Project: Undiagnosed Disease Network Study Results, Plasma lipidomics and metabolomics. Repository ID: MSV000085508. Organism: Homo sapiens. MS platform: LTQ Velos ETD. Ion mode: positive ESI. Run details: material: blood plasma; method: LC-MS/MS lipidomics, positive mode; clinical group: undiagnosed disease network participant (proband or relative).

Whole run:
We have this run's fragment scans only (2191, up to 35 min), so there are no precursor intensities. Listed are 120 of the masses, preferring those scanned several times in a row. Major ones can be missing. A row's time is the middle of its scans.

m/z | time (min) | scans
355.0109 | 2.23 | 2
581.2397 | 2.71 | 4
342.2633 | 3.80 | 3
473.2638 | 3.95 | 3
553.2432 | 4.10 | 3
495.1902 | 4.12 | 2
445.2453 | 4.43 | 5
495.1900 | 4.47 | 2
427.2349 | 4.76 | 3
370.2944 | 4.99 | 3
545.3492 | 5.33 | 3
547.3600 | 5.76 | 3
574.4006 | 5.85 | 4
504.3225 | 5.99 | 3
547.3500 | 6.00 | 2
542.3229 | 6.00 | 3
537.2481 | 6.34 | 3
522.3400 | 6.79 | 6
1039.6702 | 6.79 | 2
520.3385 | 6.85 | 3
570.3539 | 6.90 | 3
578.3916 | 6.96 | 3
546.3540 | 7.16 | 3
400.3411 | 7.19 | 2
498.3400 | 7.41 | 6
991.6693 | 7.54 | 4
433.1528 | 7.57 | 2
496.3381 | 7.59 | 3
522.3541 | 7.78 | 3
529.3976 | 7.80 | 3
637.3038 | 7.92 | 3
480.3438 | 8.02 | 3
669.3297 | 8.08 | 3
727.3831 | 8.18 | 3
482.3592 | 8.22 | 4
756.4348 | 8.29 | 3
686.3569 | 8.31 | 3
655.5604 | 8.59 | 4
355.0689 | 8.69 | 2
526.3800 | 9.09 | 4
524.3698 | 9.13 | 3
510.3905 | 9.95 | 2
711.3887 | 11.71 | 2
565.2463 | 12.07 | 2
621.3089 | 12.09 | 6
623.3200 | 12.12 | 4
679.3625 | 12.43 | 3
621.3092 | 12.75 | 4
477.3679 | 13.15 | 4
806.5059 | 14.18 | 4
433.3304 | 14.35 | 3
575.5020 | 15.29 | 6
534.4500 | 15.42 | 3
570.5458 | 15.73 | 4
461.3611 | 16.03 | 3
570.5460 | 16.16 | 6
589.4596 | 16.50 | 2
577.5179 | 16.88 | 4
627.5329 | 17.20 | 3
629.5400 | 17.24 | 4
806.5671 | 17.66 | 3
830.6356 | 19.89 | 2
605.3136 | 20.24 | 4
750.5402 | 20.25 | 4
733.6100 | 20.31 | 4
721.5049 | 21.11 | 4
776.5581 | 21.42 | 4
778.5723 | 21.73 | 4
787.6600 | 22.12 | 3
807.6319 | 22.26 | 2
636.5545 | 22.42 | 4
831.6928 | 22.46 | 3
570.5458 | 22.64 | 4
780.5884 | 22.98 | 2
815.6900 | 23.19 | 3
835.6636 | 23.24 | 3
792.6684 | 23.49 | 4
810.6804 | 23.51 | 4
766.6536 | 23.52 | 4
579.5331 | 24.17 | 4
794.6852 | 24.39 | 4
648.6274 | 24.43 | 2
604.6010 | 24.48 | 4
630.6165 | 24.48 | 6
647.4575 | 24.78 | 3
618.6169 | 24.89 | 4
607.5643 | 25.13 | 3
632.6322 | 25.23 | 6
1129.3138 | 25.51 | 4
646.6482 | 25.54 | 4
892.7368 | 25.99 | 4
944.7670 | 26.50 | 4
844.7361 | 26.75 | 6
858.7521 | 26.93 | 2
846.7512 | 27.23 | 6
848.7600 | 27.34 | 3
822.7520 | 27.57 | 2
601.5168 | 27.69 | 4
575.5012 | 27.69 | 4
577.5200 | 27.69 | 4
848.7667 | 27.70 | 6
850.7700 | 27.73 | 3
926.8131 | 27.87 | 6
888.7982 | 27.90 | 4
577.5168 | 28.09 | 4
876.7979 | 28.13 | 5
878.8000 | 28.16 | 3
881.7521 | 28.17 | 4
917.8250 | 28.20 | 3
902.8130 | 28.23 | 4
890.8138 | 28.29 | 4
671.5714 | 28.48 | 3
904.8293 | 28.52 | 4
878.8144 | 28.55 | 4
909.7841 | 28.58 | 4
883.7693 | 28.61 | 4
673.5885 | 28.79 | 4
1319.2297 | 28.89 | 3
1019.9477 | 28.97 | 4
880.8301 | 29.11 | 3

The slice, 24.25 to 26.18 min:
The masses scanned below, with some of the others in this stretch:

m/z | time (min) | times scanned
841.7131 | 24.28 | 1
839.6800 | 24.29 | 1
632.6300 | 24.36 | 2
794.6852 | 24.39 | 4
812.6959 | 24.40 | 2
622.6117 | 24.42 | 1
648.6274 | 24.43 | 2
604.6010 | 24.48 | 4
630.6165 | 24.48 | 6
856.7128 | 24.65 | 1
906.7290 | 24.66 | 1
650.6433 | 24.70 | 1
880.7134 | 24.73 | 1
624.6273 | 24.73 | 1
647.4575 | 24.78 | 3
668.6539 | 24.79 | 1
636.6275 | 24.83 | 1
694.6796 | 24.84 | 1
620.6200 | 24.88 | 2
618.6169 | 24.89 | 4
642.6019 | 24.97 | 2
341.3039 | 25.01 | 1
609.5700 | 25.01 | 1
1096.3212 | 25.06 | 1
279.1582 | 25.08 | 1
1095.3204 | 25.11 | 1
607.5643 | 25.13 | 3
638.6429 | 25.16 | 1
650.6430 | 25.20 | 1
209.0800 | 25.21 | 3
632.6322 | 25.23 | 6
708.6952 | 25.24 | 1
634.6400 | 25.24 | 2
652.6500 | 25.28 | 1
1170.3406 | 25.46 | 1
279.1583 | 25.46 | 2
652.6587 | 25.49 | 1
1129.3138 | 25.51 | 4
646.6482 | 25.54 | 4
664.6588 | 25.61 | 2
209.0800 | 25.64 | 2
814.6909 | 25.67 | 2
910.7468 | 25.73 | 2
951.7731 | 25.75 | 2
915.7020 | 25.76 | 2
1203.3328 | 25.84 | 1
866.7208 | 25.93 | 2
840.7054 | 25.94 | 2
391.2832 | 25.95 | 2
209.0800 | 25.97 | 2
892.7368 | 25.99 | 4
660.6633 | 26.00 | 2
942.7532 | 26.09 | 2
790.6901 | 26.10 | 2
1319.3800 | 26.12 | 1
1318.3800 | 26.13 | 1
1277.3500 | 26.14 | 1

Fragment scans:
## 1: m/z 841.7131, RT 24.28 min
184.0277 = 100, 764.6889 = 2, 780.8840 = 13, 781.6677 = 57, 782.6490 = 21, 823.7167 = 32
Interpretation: Likely formula C49H97N2O6P ([M+H]+, ion C49H98N2O6P+). Confidence 0.86. Class: Sphingolipids. A better scan would help confirm this.
Annotated peaks:
  184.0277: C8H9O3P+•

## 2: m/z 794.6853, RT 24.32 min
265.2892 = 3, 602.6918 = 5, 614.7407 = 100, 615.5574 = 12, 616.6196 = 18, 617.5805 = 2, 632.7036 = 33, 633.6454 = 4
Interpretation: Ion formula probably C48H92NO7+. A better scan would help confirm this. Some main peaks are unassigned, so the spectrum may be mixed.

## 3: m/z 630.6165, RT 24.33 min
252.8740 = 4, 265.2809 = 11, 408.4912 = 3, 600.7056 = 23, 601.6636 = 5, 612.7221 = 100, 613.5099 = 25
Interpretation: Ion formula probably C42H80NO2+. A better scan would help confirm this. Some main peaks are unassigned, so the spectrum may be mixed.

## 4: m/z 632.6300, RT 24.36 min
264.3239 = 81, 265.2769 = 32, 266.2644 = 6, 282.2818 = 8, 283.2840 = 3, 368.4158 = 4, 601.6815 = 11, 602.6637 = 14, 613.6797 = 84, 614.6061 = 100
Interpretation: Reads as inorganic or metal-containing ion. Confidence 0.80.

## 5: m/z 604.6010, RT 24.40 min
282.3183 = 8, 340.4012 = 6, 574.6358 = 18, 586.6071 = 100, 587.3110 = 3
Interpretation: Ion formula probably C40H78NO2+. A better scan would help confirm this. Some main peaks are unassigned, so the spectrum may be mixed.

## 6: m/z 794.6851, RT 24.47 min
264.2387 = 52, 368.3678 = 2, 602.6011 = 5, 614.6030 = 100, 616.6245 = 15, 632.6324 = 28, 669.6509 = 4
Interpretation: Ion formula C48H92NO7+; adduct and structure open.

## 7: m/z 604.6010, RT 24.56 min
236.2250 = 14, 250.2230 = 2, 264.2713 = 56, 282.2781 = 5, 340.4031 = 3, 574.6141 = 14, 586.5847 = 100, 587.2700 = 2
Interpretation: Ion formula probably C40H78NO2+.

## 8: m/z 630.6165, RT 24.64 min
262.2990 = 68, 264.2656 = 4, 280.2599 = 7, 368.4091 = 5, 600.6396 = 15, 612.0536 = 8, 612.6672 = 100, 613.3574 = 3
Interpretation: Ion formula probably C42H80NO2+. Some main peaks are unassigned, so the spectrum may be mixed.

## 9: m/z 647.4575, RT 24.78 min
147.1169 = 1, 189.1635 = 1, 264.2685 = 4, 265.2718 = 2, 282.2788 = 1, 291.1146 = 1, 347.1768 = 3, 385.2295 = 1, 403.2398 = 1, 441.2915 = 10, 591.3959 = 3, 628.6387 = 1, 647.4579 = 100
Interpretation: Likely formula C42H63O3P ([M+H]+, ion C42H64O3P+). Confidence 0.85. Class: Benzene and substituted derivatives.
Annotated peaks:
  147.1169: C11H15+
  189.1635: C14H21+
  291.1146: C16H20O3P+
  347.1768: C20H28O3P+
  403.2398: C24H36O3P+
  591.3959: C38H56O3P+ loss of C4H8
  647.4579: C42H64O3P+ precursor

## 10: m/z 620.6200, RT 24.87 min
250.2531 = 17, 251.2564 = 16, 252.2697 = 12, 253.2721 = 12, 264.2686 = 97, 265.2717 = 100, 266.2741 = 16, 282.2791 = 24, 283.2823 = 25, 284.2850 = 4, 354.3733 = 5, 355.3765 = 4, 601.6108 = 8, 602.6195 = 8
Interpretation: Ion formula probably C41H80NO2+. What was isolated is the M+2 isotope of that ion.

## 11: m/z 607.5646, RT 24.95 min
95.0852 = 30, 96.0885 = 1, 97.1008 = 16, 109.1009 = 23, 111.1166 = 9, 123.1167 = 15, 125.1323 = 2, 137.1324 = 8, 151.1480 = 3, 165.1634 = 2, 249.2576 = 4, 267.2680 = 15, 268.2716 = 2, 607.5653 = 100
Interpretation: Ion formula C39H75O4+; adduct and structure open. Confidence 1.00. Class: Glycerolipids.
Annotated peaks:
  95.0852: C7H11+
  97.1008: C7H13+
  109.1009: C8H13+
  111.1166: C8H15+
  123.1167: C9H15+
  125.1323: C9H17+
  137.1324: C10H17+
  151.1480: C11H19+
  165.1634: C12H21+
  249.2576: C18H33+
  267.2680: C18H35O+
  607.5653: C39H75O4+ precursor

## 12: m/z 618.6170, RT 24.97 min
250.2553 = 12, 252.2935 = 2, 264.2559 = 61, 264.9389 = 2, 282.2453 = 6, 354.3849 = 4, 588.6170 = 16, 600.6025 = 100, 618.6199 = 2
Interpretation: Ion formula C41H80NO2+; adduct and structure open. A better scan would help confirm this.

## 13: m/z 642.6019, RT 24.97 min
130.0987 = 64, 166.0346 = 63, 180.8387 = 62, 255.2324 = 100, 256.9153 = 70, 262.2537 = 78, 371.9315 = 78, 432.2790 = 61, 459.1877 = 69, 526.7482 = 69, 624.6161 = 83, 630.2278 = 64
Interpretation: Ion formula probably C39H80NO5+.

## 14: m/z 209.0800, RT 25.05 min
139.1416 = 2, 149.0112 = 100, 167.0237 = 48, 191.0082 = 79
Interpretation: Ion formula C11H13O4+; adduct and structure open. A better scan would help confirm this. Some main peaks are unassigned, so the spectrum may be mixed.

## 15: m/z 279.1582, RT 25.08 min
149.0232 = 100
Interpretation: Likely formula C16H22O4 ([M+H]+, ion C16H23O4+). Confidence 0.77. Class: Benzene and substituted derivatives.
Annotated peaks:
  149.0232: C8H5O3+
Structure candidates for C16H22O4 [M+H]+, most likely first:
  0.27 Dibutyl phthalate, CCCCOC(=O)c1ccccc1C(=O)OCCCC
  0.07 Diisobutyl phthalate, CC(C)COC(=O)c1ccccc1C(=O)OCC(C)C
  0.06 Octyl hydrogen phthalate, CCCCCCCCOC(=O)c1ccccc1C(=O)O
  0.60 not listed

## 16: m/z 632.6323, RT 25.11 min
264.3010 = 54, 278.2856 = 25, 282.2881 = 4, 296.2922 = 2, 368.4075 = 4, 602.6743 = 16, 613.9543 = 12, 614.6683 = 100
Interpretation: Ion formula C42H82NO2+; adduct and structure open. A better scan would help confirm this. Some main peaks are unassigned, so the spectrum may be mixed.

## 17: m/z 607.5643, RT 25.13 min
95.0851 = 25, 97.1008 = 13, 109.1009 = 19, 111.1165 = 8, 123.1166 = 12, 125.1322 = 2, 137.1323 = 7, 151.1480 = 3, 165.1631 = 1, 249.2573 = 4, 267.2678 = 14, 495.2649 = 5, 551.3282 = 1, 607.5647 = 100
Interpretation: Ion formula C39H75O4+; adduct and structure open. Confidence 1.00. Class: Glycerolipids.
Annotated peaks:
  95.0851: C7H11+
  97.1008: C7H13+
  109.1009: C8H13+
  111.1165: C8H15+
  123.1166: C9H15+
  125.1322: C9H17+
  137.1323: C10H17+
  151.1480: C11H19+
  165.1631: C12H21+
  249.2573: C18H33+
  267.2678: C18H35O+
  607.5647: C39H75O4+ precursor

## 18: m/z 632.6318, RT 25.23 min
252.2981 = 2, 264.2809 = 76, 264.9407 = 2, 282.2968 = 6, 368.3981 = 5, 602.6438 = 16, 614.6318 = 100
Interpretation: Ion formula probably C42H82NO2+. A better scan would help confirm this. Some main peaks are unassigned, so the spectrum may be mixed.

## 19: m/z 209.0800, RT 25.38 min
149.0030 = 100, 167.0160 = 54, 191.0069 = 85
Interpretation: Ion formula C11H13O4+; adduct and structure open. A better scan would help confirm this. Some main peaks are unassigned, so the spectrum may be mixed.

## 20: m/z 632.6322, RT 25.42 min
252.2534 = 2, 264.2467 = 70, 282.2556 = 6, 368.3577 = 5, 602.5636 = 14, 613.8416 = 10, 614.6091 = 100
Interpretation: Ion formula C42H82NO2+; adduct and structure open. A better scan would help confirm this. Some main peaks are unassigned, so the spectrum may be mixed.

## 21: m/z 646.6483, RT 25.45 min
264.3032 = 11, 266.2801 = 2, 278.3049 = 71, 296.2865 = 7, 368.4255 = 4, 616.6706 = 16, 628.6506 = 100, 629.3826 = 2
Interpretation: Ion formula C43H84NO2+; adduct and structure open. A better scan would help confirm this. Some main peaks are unassigned, so the spectrum may be mixed.

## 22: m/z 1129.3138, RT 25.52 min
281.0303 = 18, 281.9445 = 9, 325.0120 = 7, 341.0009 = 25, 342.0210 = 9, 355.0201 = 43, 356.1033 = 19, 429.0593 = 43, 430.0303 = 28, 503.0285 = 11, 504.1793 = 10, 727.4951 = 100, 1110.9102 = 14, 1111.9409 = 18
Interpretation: Reads as siloxane background ion. A better scan would help confirm this. Confidence 0.93.

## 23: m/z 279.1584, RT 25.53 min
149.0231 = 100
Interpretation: Likely formula C16H22O4 ([M+H]+, ion C16H23O4+). Confidence 0.77. Class: Benzene and substituted derivatives.
Annotated peaks:
  149.0231: C8H5O3+
Structure candidates for C16H22O4 [M+H]+, most likely first:
  0.27 Dibutyl phthalate, CCCCOC(=O)c1ccccc1C(=O)OCCCC
  0.08 Diisobutyl phthalate, CC(C)COC(=O)c1ccccc1C(=O)OCC(C)C
  0.07 Octyl hydrogen phthalate, CCCCCCCCOC(=O)c1ccccc1C(=O)O
  0.58 not listed

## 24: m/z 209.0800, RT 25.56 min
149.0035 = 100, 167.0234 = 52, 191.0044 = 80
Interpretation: Ion formula C11H13O4+; adduct and structure open. A better scan would help confirm this. Some main peaks are unassigned, so the spectrum may be mixed.

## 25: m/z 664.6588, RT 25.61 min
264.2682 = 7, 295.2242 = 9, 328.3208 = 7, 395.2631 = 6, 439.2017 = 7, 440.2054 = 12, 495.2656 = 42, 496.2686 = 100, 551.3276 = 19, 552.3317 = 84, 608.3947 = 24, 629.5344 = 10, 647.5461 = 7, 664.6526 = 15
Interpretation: Ion formula probably C43H86NO3+. Some main peaks are unassigned, so the spectrum may be mixed.

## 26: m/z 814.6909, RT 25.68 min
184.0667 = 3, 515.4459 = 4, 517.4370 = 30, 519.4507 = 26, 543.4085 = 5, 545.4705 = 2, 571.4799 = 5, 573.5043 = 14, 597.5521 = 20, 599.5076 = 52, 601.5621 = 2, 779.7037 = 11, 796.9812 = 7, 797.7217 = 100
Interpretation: Ion formula probably C51H92NO6+.

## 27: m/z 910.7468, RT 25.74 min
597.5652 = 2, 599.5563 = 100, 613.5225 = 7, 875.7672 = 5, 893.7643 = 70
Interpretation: Ion formula probably C57H100NO7+.
Annotated peaks:
  599.5563: C44H71+

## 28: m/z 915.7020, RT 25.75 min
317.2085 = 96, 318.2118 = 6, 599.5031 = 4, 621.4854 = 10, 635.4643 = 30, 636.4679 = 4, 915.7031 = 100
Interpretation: Ion formula probably C57H96NaO7+. Confidence 0.68.
Annotated peaks:
  317.2085: C18H30NaO3+
  599.5031: C39H67O4+
  915.7031: C57H96NaO7+ precursor

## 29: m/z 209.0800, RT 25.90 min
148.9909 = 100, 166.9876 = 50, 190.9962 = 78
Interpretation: Ion formula probably C11H13O4+. A better scan would help confirm this. Some main peaks are unassigned, so the spectrum may be mixed.

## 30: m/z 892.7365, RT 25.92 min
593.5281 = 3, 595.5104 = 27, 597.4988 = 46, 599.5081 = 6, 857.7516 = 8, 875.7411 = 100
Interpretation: Ion formula probably C57H98NO6+. A better scan would help confirm this.

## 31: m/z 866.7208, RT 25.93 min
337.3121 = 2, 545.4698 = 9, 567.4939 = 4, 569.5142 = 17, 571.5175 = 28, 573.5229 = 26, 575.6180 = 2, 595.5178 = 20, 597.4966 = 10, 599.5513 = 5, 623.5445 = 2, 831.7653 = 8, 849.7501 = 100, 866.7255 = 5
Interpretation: Ion formula probably C55H96NO6+. Some main peaks are unassigned, so the spectrum may be mixed.

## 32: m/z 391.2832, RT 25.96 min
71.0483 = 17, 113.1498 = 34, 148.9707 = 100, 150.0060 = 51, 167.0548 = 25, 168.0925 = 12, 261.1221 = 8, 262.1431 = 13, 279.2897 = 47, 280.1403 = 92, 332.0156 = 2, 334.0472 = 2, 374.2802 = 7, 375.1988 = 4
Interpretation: Ion formula C24H39O4+; adduct and structure open. A better scan would help confirm this. Some main peaks are unassigned, so the spectrum may be mixed.

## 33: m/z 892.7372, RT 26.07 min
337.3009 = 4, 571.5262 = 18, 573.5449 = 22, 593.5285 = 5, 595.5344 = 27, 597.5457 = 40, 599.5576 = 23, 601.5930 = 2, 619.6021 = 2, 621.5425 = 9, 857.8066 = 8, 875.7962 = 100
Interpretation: Ion formula C57H98NO6+; adduct and structure open. A better scan would help confirm this.

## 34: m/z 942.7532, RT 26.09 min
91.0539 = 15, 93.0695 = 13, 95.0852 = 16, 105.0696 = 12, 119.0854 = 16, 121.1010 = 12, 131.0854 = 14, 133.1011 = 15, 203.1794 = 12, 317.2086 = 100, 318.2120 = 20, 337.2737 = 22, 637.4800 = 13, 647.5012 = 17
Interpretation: Ion formula C61H100NO6+; adduct and structure open. Confidence 1.00. Class: Glycerolipids.
Annotated peaks:
  91.0539: C7H7+
  93.0695: C7H9+
  95.0852: C7H11+
  105.0696: C8H9+
  119.0854: C9H11+
  121.1010: C9H13+
  131.0854: C10H11+
  133.1011: C10H13+
  203.1794: C15H23+
  337.2737: C21H37O3+
  637.4800: C41H65O5+
  647.5012: C43H67O4+

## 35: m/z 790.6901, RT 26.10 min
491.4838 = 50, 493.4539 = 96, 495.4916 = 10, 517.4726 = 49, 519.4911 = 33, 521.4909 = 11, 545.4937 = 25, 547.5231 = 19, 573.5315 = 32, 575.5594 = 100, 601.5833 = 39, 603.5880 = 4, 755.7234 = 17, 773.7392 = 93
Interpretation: Ion formula C49H92NO6+; adduct and structure open. A better scan would help confirm this.

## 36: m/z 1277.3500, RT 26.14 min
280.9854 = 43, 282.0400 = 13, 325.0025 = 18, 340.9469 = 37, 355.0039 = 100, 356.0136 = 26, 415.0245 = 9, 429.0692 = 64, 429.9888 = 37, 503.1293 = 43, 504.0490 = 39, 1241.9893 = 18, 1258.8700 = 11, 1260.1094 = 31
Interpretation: Reads as siloxane background ion. A better scan would help confirm this. Confidence 0.93.

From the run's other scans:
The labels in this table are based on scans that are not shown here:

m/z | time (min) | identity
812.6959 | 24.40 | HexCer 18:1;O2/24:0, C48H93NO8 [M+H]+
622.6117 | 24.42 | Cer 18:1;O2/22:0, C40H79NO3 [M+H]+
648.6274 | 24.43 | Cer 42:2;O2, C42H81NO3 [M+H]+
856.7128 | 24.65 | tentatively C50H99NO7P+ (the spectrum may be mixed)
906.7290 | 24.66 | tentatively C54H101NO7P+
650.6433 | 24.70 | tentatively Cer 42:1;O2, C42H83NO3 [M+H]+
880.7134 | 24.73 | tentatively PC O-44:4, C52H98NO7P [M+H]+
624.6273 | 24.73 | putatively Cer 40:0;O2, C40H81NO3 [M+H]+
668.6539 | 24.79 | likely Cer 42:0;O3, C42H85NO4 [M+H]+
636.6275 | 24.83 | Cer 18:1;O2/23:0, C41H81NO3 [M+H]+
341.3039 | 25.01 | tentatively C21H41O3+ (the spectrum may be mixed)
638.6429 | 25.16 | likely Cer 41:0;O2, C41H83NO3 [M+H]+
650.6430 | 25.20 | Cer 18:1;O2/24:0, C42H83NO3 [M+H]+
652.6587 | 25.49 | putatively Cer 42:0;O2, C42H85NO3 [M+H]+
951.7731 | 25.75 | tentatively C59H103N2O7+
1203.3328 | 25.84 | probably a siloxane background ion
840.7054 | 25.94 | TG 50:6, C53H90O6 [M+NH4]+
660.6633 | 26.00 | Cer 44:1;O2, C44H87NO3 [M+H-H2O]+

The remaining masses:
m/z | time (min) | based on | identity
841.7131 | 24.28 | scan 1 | probably C49H97N2O6P [M+H]+
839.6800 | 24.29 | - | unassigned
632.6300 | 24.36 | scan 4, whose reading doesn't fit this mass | unassigned
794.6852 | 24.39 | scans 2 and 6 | tentatively C48H92NO7+ (the spectrum may be mixed)
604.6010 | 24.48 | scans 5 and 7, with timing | probably [M+H-H2O]+ of the molecule that gives 622.6117 (Cer 18:1;O2/22:0)
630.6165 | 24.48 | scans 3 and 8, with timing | probably [M+H-H2O]+ of the molecule that gives 648.6274 (Cer 42:2;O2)
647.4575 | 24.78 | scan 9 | probably C42H63O3P [M+H]+
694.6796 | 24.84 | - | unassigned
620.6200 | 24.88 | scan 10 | perhaps an isotope peak of C41H80NO2+
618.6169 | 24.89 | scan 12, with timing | probably [M+H-H2O]+ of the molecule that gives 636.6275 (Cer 18:1;O2/23:0)
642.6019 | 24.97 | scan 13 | tentatively C39H80NO5+
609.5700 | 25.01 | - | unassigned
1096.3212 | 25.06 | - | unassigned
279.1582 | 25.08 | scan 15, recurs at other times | probably C16H22O4 [M+H]+ (perhaps background, or a peak's tail)
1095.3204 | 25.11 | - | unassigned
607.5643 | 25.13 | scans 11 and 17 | C39H75O4+
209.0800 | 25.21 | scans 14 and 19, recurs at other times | probably C11H13O4+ (the spectrum may be mixed) (perhaps background, or a peak's tail)
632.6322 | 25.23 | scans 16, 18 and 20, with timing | probably [M+H-H2O]+ of the molecule that gives 650.6430 (Cer 18:1;O2/24:0)
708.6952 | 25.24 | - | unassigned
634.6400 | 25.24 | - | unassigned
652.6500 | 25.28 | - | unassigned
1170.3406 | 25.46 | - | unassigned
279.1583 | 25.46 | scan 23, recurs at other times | probably C16H22O4 [M+H]+ (perhaps background, or a peak's tail)
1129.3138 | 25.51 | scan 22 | probably a siloxane background ion
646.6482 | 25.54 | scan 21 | probably C43H84NO2+ (the spectrum may be mixed)
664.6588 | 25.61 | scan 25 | tentatively C43H86NO3+ (the spectrum may be mixed)
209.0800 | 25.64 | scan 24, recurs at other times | probably C11H13O4+ (the spectrum may be mixed) (perhaps background, or a peak's tail)
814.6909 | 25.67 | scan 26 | tentatively C51H92NO6+
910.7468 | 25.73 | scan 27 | tentatively C57H100NO7+
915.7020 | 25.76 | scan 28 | tentatively C57H96NaO7+
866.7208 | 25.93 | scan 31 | tentatively C55H96NO6+ (the spectrum may be mixed)
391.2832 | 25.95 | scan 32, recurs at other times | probably C24H39O4+ (the spectrum may be mixed) (perhaps background, or a peak's tail)
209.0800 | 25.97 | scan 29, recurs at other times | tentatively C11H13O4+ (the spectrum may be mixed) (perhaps background, or a peak's tail)
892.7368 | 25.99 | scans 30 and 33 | tentatively C57H98NO6+
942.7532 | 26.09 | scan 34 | C61H100NO6+
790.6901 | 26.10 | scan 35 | probably C49H92NO6+
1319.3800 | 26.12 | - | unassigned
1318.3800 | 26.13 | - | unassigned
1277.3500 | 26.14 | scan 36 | probably a siloxane background ion

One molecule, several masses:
- At 24.42 min, 2 masses probably come from one molecule, Cer 18:1;O2/22:0 (C40H79NO3): 622.6117 [M+H]+ and 604.6010 [M+H-H2O]+.
- At 24.43 min, 2 masses probably come from one molecule, Cer 42:2;O2 (C42H81NO3): 648.6274 [M+H]+ and 630.6165 [M+H-H2O]+.
- At 24.83 min, 2 masses probably come from one molecule, Cer 18:1;O2/23:0 (C41H81NO3): 636.6275 [M+H]+ and 618.6169 [M+H-H2O]+.
- At 25.20 min, 2 masses probably come from one molecule, Cer 18:1;O2/24:0 (C42H83NO3): 650.6430 [M+H]+ and 632.6322 [M+H-H2O]+.